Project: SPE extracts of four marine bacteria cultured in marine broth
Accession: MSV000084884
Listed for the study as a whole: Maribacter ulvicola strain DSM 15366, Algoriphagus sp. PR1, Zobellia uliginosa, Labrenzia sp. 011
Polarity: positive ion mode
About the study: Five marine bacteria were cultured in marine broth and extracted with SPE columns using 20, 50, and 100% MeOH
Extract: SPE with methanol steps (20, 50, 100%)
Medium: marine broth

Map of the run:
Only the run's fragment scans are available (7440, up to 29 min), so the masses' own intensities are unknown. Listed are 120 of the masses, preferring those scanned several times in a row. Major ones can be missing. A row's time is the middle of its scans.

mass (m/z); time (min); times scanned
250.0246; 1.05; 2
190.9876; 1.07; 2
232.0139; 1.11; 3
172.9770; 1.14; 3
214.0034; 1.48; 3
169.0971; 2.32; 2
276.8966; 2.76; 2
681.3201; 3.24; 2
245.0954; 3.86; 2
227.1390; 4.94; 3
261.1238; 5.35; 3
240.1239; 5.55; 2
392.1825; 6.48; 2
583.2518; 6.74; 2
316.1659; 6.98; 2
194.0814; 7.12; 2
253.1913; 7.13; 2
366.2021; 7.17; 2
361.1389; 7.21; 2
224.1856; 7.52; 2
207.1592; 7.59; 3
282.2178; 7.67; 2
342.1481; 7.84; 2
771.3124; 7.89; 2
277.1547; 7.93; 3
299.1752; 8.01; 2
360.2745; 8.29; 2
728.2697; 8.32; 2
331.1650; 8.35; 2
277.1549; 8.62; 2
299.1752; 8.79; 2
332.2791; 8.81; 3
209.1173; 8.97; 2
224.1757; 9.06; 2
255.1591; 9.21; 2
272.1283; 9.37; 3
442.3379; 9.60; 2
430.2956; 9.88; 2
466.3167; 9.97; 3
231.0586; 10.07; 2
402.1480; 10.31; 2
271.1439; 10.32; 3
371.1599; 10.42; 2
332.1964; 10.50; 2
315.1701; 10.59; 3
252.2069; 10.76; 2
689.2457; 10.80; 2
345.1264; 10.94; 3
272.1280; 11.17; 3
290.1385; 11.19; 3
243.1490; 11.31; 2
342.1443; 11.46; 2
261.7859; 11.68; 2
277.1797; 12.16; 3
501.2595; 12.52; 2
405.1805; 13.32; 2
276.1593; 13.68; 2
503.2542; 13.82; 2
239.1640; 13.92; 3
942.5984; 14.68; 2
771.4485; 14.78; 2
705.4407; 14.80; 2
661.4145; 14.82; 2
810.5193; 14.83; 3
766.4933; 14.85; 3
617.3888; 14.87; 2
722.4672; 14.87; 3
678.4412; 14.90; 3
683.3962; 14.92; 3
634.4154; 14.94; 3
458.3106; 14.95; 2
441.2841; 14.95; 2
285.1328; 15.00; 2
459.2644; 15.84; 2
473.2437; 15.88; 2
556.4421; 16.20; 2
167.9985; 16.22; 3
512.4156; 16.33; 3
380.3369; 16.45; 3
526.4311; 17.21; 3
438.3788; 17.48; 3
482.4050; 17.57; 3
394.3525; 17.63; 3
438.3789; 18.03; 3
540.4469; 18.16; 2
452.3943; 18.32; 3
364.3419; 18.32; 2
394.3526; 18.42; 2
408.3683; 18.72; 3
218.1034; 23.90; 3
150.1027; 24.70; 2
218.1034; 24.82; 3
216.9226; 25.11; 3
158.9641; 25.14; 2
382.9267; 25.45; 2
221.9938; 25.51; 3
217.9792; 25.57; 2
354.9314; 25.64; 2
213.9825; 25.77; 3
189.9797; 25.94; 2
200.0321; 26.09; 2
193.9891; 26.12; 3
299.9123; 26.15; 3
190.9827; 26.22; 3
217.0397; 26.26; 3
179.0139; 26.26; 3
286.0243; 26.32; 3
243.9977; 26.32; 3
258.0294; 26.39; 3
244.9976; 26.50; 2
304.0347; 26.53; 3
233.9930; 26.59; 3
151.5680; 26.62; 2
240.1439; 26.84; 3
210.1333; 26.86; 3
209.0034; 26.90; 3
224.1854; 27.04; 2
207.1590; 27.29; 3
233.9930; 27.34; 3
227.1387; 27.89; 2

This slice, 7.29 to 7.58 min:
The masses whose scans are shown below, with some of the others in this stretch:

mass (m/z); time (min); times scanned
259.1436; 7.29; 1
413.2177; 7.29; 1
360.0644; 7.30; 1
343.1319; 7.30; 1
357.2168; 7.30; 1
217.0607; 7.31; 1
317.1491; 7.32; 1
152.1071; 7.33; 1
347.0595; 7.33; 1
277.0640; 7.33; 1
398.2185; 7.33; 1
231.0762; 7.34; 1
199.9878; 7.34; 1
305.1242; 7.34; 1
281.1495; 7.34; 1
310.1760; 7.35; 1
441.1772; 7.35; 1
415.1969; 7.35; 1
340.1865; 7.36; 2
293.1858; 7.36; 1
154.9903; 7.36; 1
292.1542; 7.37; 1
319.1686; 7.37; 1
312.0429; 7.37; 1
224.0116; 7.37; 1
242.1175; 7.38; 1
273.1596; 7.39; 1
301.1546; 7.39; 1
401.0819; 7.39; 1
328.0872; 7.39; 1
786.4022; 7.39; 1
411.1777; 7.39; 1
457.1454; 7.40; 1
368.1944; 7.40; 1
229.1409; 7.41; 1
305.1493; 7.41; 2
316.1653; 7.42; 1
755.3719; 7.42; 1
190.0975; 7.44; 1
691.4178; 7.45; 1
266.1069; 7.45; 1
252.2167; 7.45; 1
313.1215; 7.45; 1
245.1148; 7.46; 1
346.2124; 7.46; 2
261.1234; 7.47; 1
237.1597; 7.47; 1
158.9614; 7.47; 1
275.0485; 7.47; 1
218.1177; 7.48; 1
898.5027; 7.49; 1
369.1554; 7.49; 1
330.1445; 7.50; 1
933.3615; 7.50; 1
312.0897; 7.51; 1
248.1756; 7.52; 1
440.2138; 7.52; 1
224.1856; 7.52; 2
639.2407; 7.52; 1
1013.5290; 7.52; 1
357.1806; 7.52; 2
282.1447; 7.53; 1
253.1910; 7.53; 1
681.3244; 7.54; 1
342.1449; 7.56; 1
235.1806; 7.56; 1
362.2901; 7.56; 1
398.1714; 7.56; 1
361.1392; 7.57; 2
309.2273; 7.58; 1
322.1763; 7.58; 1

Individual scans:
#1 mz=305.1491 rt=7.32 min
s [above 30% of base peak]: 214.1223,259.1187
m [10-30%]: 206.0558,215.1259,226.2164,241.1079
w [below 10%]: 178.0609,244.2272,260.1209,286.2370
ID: Ion formula C16H21N2O4+; adduct and structure open. A better scan would help confirm this.

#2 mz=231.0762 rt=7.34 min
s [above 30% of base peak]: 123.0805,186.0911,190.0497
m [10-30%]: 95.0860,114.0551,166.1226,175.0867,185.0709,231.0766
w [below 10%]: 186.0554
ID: Ion formula C12H11N2O3+; adduct and structure open.

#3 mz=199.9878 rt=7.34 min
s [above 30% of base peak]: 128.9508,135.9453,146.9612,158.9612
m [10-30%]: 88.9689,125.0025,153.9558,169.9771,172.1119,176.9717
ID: Likely inorganic or metal-containing ion. Confidence 0.80.

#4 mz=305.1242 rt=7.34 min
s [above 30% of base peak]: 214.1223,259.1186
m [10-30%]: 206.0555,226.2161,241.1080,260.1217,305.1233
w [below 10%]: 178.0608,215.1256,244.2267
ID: The ion is best explained as C14H17N4O4+.
Assigned peaks:
178.0608 C8H8N3O2+
206.0555 C9H8N3O3+ (C5H9NO lost)
214.1223 C12H14N4+•
241.1080 C13H13N4O+ (CH2O2 + H2O lost)
259.1186 C13H15N4O2+ (CH2O2 lost)
305.1233 C14H17N4O4+ (precursor)

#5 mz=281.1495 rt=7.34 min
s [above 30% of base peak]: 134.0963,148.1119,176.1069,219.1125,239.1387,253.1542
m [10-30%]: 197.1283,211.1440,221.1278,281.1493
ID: Ion formula C14H21N2O4+; adduct and structure open. Confidence 0.98. Class: Carboxylic acids and derivatives.
Chance of each structure for C14H20N2O4 [M+H]+:
CC(=O)NC(CCCCn1c(C)ccc1C=O)C(=O)O (in silico): 14%
CC(=O)NC1C=CC(CCC(NC(C)=O)C(=O)O)C=C1: 9%
CC(=O)NC(CCCCn1cccc1C(C)=O)C(=O)O (in silico): 4%
something else: 73%
Assigned peaks:
134.0963 C9H12N+
148.1119 C10H14N+
176.1069 C11H14NO+
197.1283 C10H17N2O2+ (C4H4O2 lost)
211.1440 C11H19N2O2+ (C3H2O2 lost)
219.1125 C12H15N2O2+ (C2H6O2 lost)
221.1278 C12H17N2O2+ (C2H4O2 lost)
239.1387 C12H19N2O3+ (C2H2O lost)
253.1542 C13H21N2O3+ (CO lost)
281.1493 C14H21N2O4+ (precursor)

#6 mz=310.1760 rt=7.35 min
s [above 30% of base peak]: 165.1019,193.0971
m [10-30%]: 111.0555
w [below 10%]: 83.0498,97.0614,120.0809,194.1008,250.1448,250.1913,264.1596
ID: Likely formula C15H23N3O4 ([M+H]+, ion C15H24N3O4+). Confidence 0.82.
Assigned peaks:
111.0555 C5H7N2O+
120.0809 C8H10N+
165.1019 C9H13N2O+
193.0971 C10H13N2O2+

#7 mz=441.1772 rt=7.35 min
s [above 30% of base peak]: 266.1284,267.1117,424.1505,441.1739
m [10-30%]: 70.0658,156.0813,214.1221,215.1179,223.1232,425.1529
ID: Best ion formula, uncertain: C22H25N4O6+. Confidence 0.63.
Assigned peaks:
70.0658 C4H8N+
156.0813 C11H10N+
214.1221 C14H16NO+
215.1179 C13H15N2O+
223.1232 C15H15N2+
266.1284 C16H16N3O+
267.1117 C16H15N2O2+
424.1505 C22H22N3O6+ (NH3 lost)
441.1739 C22H25N4O6+ (precursor)

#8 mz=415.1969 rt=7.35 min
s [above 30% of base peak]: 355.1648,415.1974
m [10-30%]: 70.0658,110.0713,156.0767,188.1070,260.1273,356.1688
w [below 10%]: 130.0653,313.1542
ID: Best ion formula, uncertain: C21H27N4O5+. Confidence 0.67.
Assigned peaks:
70.0658 C4H8N+
110.0713 C5H8N3+
130.0653 C9H8N+
156.0767 C6H10N3O2+
188.1070 C12H14NO+
260.1273 C15H18NO3+
313.1542 C18H21N2O3+
355.1648 C20H23N2O4+ (CH4N2O lost)
415.1974 C21H27N4O5+ (precursor)

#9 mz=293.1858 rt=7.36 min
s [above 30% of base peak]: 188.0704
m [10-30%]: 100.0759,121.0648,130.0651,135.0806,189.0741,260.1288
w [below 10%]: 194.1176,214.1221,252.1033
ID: Best ion formula, uncertain: C16H25N2O3+.

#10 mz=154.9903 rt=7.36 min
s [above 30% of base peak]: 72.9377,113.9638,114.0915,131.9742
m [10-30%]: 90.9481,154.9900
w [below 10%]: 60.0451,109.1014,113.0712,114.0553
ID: Likely iron adduct ion: FeC4H7N2O+. Confidence 0.96.

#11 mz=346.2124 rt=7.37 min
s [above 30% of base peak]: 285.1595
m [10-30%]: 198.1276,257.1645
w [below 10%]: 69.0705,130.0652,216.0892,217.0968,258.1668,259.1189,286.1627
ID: Best ion formula, uncertain: C19H28N3O3+. Another ion of the same compound would help confirm this. Confidence 0.71.
Assigned peaks:
130.0652 C9H8N+
198.1276 C14H16N+
257.1645 C16H21N2O+ (C3H7NO2 lost)
285.1595 C17H21N2O2+ (C2H7NO lost)

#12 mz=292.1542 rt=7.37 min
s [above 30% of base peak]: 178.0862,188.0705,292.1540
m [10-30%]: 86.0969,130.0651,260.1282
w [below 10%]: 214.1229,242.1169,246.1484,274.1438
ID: Likely formula C16H21NO4 ([M+H]+, ion C16H22NO4+). Confidence 0.87.
Assigned peaks:
86.0969 C5H12N+
130.0651 C9H8N+
178.0862 C10H12NO2+
188.0705 C11H10NO2+
214.1229 C14H16NO+ (C2H6O3 lost)
242.1169 C15H16NO2+
246.1484 C15H20NO2+ (CH2O2 lost)
260.1282 C15H18NO3+ (CH4O lost)
274.1438 C16H20NO3+ (H2O lost)
292.1540 C16H22NO4+ (precursor)

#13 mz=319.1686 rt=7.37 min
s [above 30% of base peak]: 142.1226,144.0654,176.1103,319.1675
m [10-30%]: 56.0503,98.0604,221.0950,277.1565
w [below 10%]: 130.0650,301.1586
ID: Likely formula C14H26N2O4S ([M+H]+, ion C14H27N2O4S+). Confidence 0.94. Class: Carboxylic acids and derivatives.
Chance of each structure for C14H26N2O4S [M+H]+:
CC(=O)NC(CCSCCNC(=O)CCC(C)C)C(=O)O (in silico): 16%
something else: 84%
Assigned peaks:
56.0503 C3H6N+
98.0604 C5H8NO+
130.0650 C9H8N+
142.1226 C8H16NO+
144.0654 C6H10NO3+
176.1103 C8H18NOS+
221.0950 C8H17N2O3S+ (C6H10O lost)
277.1565 C12H25N2O3S+ (C2H2O lost)
301.1586 C14H25N2O3S+ (H2O lost)
319.1675 C14H27N2O4S+ (precursor)

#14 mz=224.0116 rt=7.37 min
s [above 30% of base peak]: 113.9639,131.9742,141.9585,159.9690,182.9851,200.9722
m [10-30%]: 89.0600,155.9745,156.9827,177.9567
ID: Likely inorganic or metal-containing ion. Confidence 0.80.

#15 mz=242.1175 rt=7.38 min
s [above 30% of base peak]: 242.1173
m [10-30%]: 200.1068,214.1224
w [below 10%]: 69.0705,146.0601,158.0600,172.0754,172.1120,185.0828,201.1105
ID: Ion formula C15H16NO2+; adduct and structure open. Confidence 0.99.
Assigned peaks:
69.0705 C5H9+
146.0601 C9H8NO+ (C6H8O lost)
158.0600 C10H8NO+ (C5H8O lost)
172.1120 C12H14N+ (C3H2O2 lost)
200.1068 C13H14NO+ (C2H2O lost)
214.1224 C14H16NO+ (CO lost)
242.1173 C15H16NO2+ (precursor)

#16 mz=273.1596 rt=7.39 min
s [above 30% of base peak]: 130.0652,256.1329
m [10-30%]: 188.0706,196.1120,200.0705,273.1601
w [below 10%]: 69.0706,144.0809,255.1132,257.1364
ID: Likely formula C16H20N2O2 ([M+H]+, ion C16H21N2O2+). Confidence 0.94.
Chance of each structure for C16H20N2O2 [M+H]+:
3-(1H-indol-3-yl)-2-(3-methylbut-2-enylamino)propanoic acid, CC(C)=CCNC(Cc1c[nH]c2ccccc12)C(=O)O: 10%
CC(C)=CCc1cccc2[nH]cc(CC(N)C(=O)O)c12: 3%
something else: 87%
Assigned peaks:
69.0706 C5H9+
130.0652 C9H8N+
144.0809 C10H10N+
188.0706 C11H10NO2+ (C5H11N lost)
196.1120 C14H14N+ (C2H7NO2 lost)
200.0705 C12H10NO2+ (C4H11N lost)
256.1329 C16H18NO2+ (NH3 lost)
273.1601 C16H21N2O2+ (precursor)

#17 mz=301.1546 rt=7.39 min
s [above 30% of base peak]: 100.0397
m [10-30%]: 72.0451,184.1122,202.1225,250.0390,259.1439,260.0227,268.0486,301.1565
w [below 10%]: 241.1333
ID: Likely formula C17H20N2O3 ([M+H]+, ion C17H21N2O3+). Confidence 0.87.
Assigned peaks:
72.0451 C3H6NO+
100.0397 C4H6NO2+
184.1122 C13H14N+
202.1225 C13H16NO+ (C4H5NO2 lost)
241.1333 C15H17N2O+ (C2H4O2 lost)
259.1439 C15H19N2O2+ (C2H2O lost)
301.1565 C17H21N2O3+ (precursor)

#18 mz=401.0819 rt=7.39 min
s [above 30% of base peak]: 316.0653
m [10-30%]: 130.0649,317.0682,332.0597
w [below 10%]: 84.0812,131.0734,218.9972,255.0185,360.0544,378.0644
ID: By mass alone: 130.0649 C9H8N+, 84.0812 C5H10N+.

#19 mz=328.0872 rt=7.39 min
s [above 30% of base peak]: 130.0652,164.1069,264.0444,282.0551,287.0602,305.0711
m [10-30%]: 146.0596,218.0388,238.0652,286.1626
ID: No annotation.

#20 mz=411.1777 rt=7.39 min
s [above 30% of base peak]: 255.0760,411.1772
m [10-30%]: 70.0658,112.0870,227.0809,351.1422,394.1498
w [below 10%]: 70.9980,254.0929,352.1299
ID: Best ion formula, uncertain: C20H23N6O4+. Confidence 0.70.
Chance of each structure for C20H22N6O4 [M+H]+:
NC(=O)C(CCCN=C(N)N)n1c(-c2ccc(O)cc2)nc2cc(C(=O)O)ccc21: 15%
NC(=O)C(CCCN=C(N)N)n1c(-c2ccc(O)cc2)nc2ccc(C(=O)O)cc21: 15%
something else: 70%
Assigned peaks:
70.0658 C4H8N+
112.0870 C5H10N3+
227.0809 C13H11N2O2+
254.0929 C14H12N3O2+
255.0760 C14H11N2O3+
352.1299 C19H18N3O4+ (CH5N3 lost)
394.1498 C20H20N5O4+ (NH3 lost)
411.1772 C20H23N6O4+ (precursor)

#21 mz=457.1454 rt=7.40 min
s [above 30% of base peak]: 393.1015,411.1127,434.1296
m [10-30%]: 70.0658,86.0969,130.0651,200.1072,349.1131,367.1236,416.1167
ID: By mass alone: 130.0651 C9H8N+, 86.0969 C5H12N+, 70.0658 C4H8N+. Often a marker: 130.0651 (indole methylene), 70.0658 (proline immonium); isomers are possible.

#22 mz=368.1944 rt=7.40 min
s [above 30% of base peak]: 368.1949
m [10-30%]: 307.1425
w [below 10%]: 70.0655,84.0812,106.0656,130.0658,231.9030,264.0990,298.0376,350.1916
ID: Best ion formula, uncertain: C19H27N3NaO3+. Confidence 0.73.
Assigned peaks:
70.0655 C4H8N+
84.0812 C5H10N+
106.0656 C7H8N+
130.0658 C9H8N+
264.0990 C15H15NNaO2+
307.1425 C17H20N2NaO2+ (C2H7NO lost)
368.1949 C19H27N3NaO3+ (precursor)

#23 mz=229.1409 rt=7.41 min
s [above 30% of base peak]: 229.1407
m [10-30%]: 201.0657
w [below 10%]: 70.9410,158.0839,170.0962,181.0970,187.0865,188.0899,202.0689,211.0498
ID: Ion formula C10H22NaO4+; adduct and structure open. Another ion of the same compound would help confirm this.

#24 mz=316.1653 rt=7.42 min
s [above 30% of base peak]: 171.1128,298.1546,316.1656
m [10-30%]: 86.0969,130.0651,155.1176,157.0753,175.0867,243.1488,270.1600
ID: [M+H]+ of C17H21N3O3; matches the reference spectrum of CC(C)CC1NC(=O)C2CC3(O)c4ccccc4NC3N2C1=O. Isomers are not excluded. (Organoheterocyclic compounds / Indoles and derivatives).
Assigned peaks:
86.0969 C5H12N+
130.0651 C9H8N+
155.1176 C8H15N2O+
157.0753 C10H9N2+
171.1128 C8H15N2O2+
175.0867 C10H11N2O+
243.1488 C15H19N2O+ (C2H3NO2 lost)
270.1600 C16H20N3O+ (CH2O2 lost)
298.1546 C17H20N3O2+ (H2O lost)
316.1656 C17H22N3O3+ (precursor)

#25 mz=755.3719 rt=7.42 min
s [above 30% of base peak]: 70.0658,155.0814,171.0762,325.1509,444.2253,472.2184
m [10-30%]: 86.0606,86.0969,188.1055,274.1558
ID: By mass alone: 171.0762 C7H11N2O3+, 86.0969 C5H12N+, 86.0606 C4H8NO+, 70.0658 C4H8N+. Often a marker: 86.0969 (leucine or isoleucine immonium), 70.0658 (proline immonium); isomers are possible.

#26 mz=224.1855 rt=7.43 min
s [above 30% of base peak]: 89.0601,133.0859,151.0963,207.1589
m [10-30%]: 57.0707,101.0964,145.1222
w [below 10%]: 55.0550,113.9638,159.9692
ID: [M+NH4]+ of C10H22O4: Triethylene glycol monobutyl ether, CCCCOCCOCCOCCO. Confidence 0.98. Class: Organooxygen compounds.
Chance of each structure for C10H22O4 [M+NH4]+:
Triethylene glycol monobutyl ether, CCCCOCCOCCOCCO: 98%
something else: 2%
Assigned peaks:
55.0550 C4H7+
57.0707 C4H9+ from *CCCC
89.0601 C4H9O2+ from *CCOCCO
101.0964 C6H13O+ from *CCOCCCC
145.1222 C8H17O2+ from *CCOCCOCCCC
151.0963 C6H15O4+ from *OCCOCCOCCO
207.1589 C10H23O4+ (NH3 lost)

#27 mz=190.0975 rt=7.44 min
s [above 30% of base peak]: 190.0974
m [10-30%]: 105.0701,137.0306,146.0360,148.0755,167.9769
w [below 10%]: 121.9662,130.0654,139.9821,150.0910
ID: By mass alone: 130.0654 C9H8N+, 105.0701 C8H9+. Often a marker: 130.0654 (indole methylene); isomers are possible.

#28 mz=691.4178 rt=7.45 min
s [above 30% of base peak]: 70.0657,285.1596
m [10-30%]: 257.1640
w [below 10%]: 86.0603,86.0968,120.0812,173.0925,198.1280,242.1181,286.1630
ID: By mass alone: 86.0968 C5H12N+, 70.0657 C4H8N+. Often a marker: 70.0657 (proline immonium); isomers are possible.

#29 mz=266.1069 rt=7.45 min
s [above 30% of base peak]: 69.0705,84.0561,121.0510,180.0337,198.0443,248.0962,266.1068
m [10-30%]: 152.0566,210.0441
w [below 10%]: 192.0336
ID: Likely formula C11H15N5OS ([M+H]+, ion C11H16N5OS+). Confidence 0.91. Class: Imidazopyrimidines.
Chance of each structure for C11H15N5OS [M+H]+:
CC(C)=CCNc1nc(S(C)=O)nc2nc[nH]c12 (in silico): 21%
something else: 79%
Assigned peaks:
69.0705 C5H9+
84.0561 C3H6N3+
121.0510 C5H5N4+
152.0566 C5H6N5O+
180.0337 C6H6N5S+ (C5H10O lost)
192.0336 C7H6N5S+ (C4H10O lost)
198.0443 C6H8N5OS+ (C5H8 lost)
210.0441 C7H8N5OS+ (C4H8 lost)
248.0962 C11H14N5S+ (H2O lost)
266.1068 C11H16N5OS+ (precursor)

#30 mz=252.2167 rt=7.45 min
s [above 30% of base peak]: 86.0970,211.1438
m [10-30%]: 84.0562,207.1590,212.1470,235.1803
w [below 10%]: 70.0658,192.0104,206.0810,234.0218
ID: Mass differences fit C2H7N to 207.1590.

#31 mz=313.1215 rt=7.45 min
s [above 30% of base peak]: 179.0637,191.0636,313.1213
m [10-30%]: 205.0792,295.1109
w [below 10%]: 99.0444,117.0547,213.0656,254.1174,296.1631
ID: Candidate ion formulas, none certain: C14H21N2O4S+ 0.68. Top candidate: [M+H]+ of C14H20N2O4S. Assuming C14H21N2O4S+: assigned ions: 295.1109 C14H19N2O3S+, 213.0656 C12H9N2O2+, 205.0792 C11H13N2S+, 191.0636 C10H11N2S+, 179.0637 C9H11N2S+, 117.0547 C5H9O3+, 99.0444 C5H7O2+. Mass differences fit H2O to 295.1109.

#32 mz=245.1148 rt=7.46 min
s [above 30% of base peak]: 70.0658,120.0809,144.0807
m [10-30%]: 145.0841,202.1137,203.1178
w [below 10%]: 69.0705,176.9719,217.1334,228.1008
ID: Comes out with scan 26, and together they fit one molecule, C10H22O4, as [M+NH4]+ there and [M+K]+ here. Without that clue: By mass alone: 120.0809 C8H10N+, 70.0658 C4H8N+, 69.0705 C5H9+. Often a marker: 120.0809 (phenylalanine immonium), 70.0658 (proline immonium); isomers are possible.

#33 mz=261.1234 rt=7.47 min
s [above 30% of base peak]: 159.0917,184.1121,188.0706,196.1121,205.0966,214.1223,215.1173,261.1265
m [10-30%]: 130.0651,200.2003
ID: Ion formula C14H17N2O3+; adduct and structure open. Confidence 0.99. Class: Carboxylic acids and derivatives.
Assigned peaks:
130.0651 C9H8N+
159.0917 C10H11N2+
184.1121 C13H14N+ (CH3NO3 lost)
188.0706 C11H10NO2+ (C3H7NO lost)
205.0966 C11H13N2O2+ (C3H4O lost)
215.1173 C13H15N2O+ (CH2O2 lost)

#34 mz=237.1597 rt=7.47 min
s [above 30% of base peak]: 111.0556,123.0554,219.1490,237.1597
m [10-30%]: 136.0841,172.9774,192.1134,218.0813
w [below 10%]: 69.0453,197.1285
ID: Likely formula C13H20N2O2 ([M+H]+, ion C13H21N2O2+). Confidence 0.93.
Assigned peaks:
69.0453 C3H5N2+
111.0556 C5H7N2O+
123.0554 C6H7N2O+
192.1134 C12H16O2+•
197.1285 C10H17N2O2+ (C3H4 lost)
219.1490 C13H19N2O+ (H2O lost)
237.1597 C13H21N2O2+ (precursor)

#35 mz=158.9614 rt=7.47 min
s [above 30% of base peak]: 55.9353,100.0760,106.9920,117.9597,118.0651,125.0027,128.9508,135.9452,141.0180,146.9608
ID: Mass differences fit CH2O to 128.9508.

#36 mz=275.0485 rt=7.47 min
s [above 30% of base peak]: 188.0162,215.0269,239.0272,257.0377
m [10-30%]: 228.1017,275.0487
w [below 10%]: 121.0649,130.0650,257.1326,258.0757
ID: Likely formula C13H10N2O3S ([M+H]+, ion C13H11N2O3S+). Confidence 0.92.
Assigned peaks:
130.0650 C9H8N+
188.0162 C10H6NOS+ (C3H5NO2 lost)
215.0269 C11H7N2OS+ (C2H4O2 lost)
239.0272 C13H7N2OS+ (2 H2O lost)
257.0377 C13H9N2O2S+ (H2O lost)
275.0487 C13H11N2O3S+ (precursor)

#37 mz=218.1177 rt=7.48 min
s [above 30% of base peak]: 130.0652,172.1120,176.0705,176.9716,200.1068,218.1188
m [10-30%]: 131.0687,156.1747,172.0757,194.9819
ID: Ion formula C13H16NO2+; adduct and structure open. Confidence 1.00. Class: Indoles and derivatives.
Assigned peaks:
130.0652 C9H8N+ (C4H8O2 lost)
172.0757 C11H10NO+ (C2H6O lost)
172.1120 C12H14N+ (CH2O2 lost)
176.0705 C10H10NO2+ (C3H6 lost)
200.1068 C13H14NO+ (H2O lost)
218.1188 C13H16NO2+ (precursor)

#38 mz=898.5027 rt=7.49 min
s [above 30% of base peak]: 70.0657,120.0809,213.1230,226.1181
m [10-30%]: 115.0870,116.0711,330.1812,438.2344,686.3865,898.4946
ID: By mass alone: 120.0809 C8H10N+, 116.0711 C5H10NO2+, 115.0870 C5H11N2O+, 70.0657 C4H8N+. Often a marker: 120.0809 (phenylalanine immonium), 70.0657 (proline immonium); isomers are possible.

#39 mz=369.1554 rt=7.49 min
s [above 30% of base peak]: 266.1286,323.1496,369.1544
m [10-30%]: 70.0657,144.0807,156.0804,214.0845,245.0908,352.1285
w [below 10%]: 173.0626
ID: Likely formula C19H20N4O4 ([M+H]+, ion C19H21N4O4+). Confidence 0.82.
Assigned peaks:
70.0657 C4H8N+
144.0807 C10H10N+
156.0804 C11H10N+
214.0845 C11H10N4O+•
245.0908 C13H13N2O3+
266.1286 C16H16N3O+
323.1496 C18H19N4O2+ (CH2O2 lost)
352.1285 C19H18N3O4+ (NH3 lost)
369.1544 C19H21N4O4+ (precursor)

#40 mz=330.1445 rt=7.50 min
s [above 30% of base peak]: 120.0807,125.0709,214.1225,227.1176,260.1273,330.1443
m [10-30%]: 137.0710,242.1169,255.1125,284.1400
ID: Likely formula C17H19N3O4 ([M+H]+, ion C17H20N3O4+). Confidence 0.83.
Assigned peaks:
120.0807 C8H10N+
125.0709 C6H9N2O+
137.0710 C7H9N2O+
214.1225 C14H16NO+
227.1176 C14H15N2O+
242.1169 C15H16NO2+ (C2H4N2O2 lost)
255.1125 C15H15N2O2+ (C2H5NO2 lost)
260.1273 C15H18NO3+ (C2H2N2O lost)
284.1400 C16H18N3O2+ (CH2O2 lost)
330.1443 C17H20N3O4+ (precursor)

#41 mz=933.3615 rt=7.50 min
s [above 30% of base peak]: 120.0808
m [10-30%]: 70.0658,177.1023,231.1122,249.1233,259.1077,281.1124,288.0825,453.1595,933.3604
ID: By mass alone: 120.0808 C8H10N+, 70.0658 C4H8N+. Often a marker: 120.0808 (phenylalanine immonium); isomers are possible.

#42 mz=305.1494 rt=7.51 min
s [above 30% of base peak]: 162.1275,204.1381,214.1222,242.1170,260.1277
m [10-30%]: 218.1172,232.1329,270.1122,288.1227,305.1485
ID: Likely formula C16H20N2O4 ([M+H]+, ion C16H21N2O4+). Confidence 0.72.
Assigned peaks:
162.1275 C11H16N+
204.1381 C13H18NO+
214.1222 C14H16NO+ (C2H5NO3 lost)
218.1172 C13H16NO2+ (C3H5NO2 lost)
232.1329 C14H18NO2+ (C2H3NO2 lost)
242.1170 C15H16NO2+ (CH5NO2 lost)
260.1277 C15H18NO3+ (CH3NO lost)
270.1122 C16H16NO3+ (H2O + NH3 lost)
288.1227 C16H18NO4+ (NH3 lost)
305.1485 C16H21N2O4+ (precursor)

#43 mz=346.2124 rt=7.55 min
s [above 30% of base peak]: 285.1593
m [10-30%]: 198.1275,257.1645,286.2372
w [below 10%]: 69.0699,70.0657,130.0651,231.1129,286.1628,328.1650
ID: Candidate ion formulas, none certain: C19H28N3O3+ 0.39. By mass alone: 130.0651 C9H8N+, 70.0657 C4H8N+.

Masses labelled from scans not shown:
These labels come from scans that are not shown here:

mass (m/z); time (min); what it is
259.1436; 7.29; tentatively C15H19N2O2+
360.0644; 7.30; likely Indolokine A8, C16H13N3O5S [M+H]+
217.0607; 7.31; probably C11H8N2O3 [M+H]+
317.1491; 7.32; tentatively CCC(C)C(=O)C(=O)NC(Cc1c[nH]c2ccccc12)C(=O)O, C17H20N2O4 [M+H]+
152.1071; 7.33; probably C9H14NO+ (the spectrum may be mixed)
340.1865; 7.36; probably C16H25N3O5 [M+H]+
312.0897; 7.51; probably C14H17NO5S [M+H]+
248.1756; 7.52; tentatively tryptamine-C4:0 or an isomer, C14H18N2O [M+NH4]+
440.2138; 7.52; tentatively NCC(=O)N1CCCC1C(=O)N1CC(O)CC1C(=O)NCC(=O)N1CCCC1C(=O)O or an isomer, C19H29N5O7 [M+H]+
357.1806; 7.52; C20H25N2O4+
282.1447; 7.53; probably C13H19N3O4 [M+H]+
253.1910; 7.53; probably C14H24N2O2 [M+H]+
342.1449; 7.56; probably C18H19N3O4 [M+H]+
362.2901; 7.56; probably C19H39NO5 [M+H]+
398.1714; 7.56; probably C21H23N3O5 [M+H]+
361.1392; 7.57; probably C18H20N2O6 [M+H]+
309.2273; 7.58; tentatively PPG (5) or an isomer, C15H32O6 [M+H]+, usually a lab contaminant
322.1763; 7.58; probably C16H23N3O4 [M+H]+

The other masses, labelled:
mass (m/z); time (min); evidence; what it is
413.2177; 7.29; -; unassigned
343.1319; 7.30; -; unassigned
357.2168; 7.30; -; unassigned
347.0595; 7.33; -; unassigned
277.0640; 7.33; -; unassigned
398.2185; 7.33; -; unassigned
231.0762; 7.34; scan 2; probably C12H11N2O3+
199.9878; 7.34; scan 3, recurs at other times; probably an inorganic or metal-containing ion (perhaps background, or a peak's tail)
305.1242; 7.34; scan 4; C14H17N4O4+
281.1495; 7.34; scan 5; C14H21N2O4+
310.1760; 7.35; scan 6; probably C15H23N3O4 [M+H]+
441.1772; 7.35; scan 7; tentatively C22H25N4O6+
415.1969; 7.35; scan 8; tentatively C21H27N4O5+
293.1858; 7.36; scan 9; tentatively C16H25N2O3+
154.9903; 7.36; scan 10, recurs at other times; probably an iron adduct ion (perhaps background, or a peak's tail)
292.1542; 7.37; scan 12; probably C16H21NO4 [M+H]+
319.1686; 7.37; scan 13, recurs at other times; probably C14H26N2O4S [M+H]+ (perhaps background, or a peak's tail)
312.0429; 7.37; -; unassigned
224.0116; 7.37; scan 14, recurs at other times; probably an inorganic or metal-containing ion (perhaps background, or a peak's tail)
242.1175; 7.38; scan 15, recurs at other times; C15H16NO2+ (perhaps background, or a peak's tail)
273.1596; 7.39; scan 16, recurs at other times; probably C16H20N2O2 [M+H]+ (perhaps background, or a peak's tail)
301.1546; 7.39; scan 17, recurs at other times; probably C17H20N2O3 [M+H]+ (perhaps background, or a peak's tail)
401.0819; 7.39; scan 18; unassigned
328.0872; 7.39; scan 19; unassigned
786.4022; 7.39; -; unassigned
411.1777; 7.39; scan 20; tentatively C20H23N6O4+
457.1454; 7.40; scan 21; unassigned
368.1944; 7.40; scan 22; tentatively C19H27N3NaO3+
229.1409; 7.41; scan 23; probably C10H22NaO4+
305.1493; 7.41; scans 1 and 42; probably C16H20N2O4 [M+H]+
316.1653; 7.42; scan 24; putatively CC(C)CC1NC(=O)C2CC3(O)c4ccccc4NC3N2C1=O or an isomer, C17H21N3O3 [M+H]+
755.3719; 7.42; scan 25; unassigned
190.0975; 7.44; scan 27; unassigned
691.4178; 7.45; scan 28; unassigned
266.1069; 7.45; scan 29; probably C11H15N5OS [M+H]+
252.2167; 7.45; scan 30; unassigned
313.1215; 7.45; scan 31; unassigned
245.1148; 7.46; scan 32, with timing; probably [M+K]+ of the molecule that gives 224.1856 (Triethylene glycol monobutyl ether), usually a lab contaminant
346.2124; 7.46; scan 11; tentatively C19H28N3O3+
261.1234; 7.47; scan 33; C14H17N2O3+
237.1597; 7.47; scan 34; probably C13H20N2O2 [M+H]+
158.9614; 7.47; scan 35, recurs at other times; unassigned (perhaps background, or a peak's tail)
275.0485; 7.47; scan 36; probably C13H10N2O3S [M+H]+
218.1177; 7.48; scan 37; C13H16NO2+
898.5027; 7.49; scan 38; unassigned
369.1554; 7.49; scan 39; probably C19H20N4O4 [M+H]+
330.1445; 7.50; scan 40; probably C17H19N3O4 [M+H]+
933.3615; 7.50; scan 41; unassigned
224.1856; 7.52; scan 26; Triethylene glycol monobutyl ether, C10H22O4 [M+NH4]+, usually a lab contaminant
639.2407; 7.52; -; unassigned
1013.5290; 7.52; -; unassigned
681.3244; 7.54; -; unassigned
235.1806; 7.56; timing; probably [M+H-H2O]+ of the molecule that gives 253.1910 (C14H24N2O2)

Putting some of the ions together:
- At 7.52 min, 2 masses probably come from one molecule, Triethylene glycol monobutyl ether (C10H22O4), usually a lab contaminant: 224.1856 [M+NH4]+ and 245.1148 [M+K]+.
- At 7.53 min, 2 masses probably come from one molecule, C14H24N2O2: 253.1910 [M+H]+ and 235.1806 [M+H-H2O]+.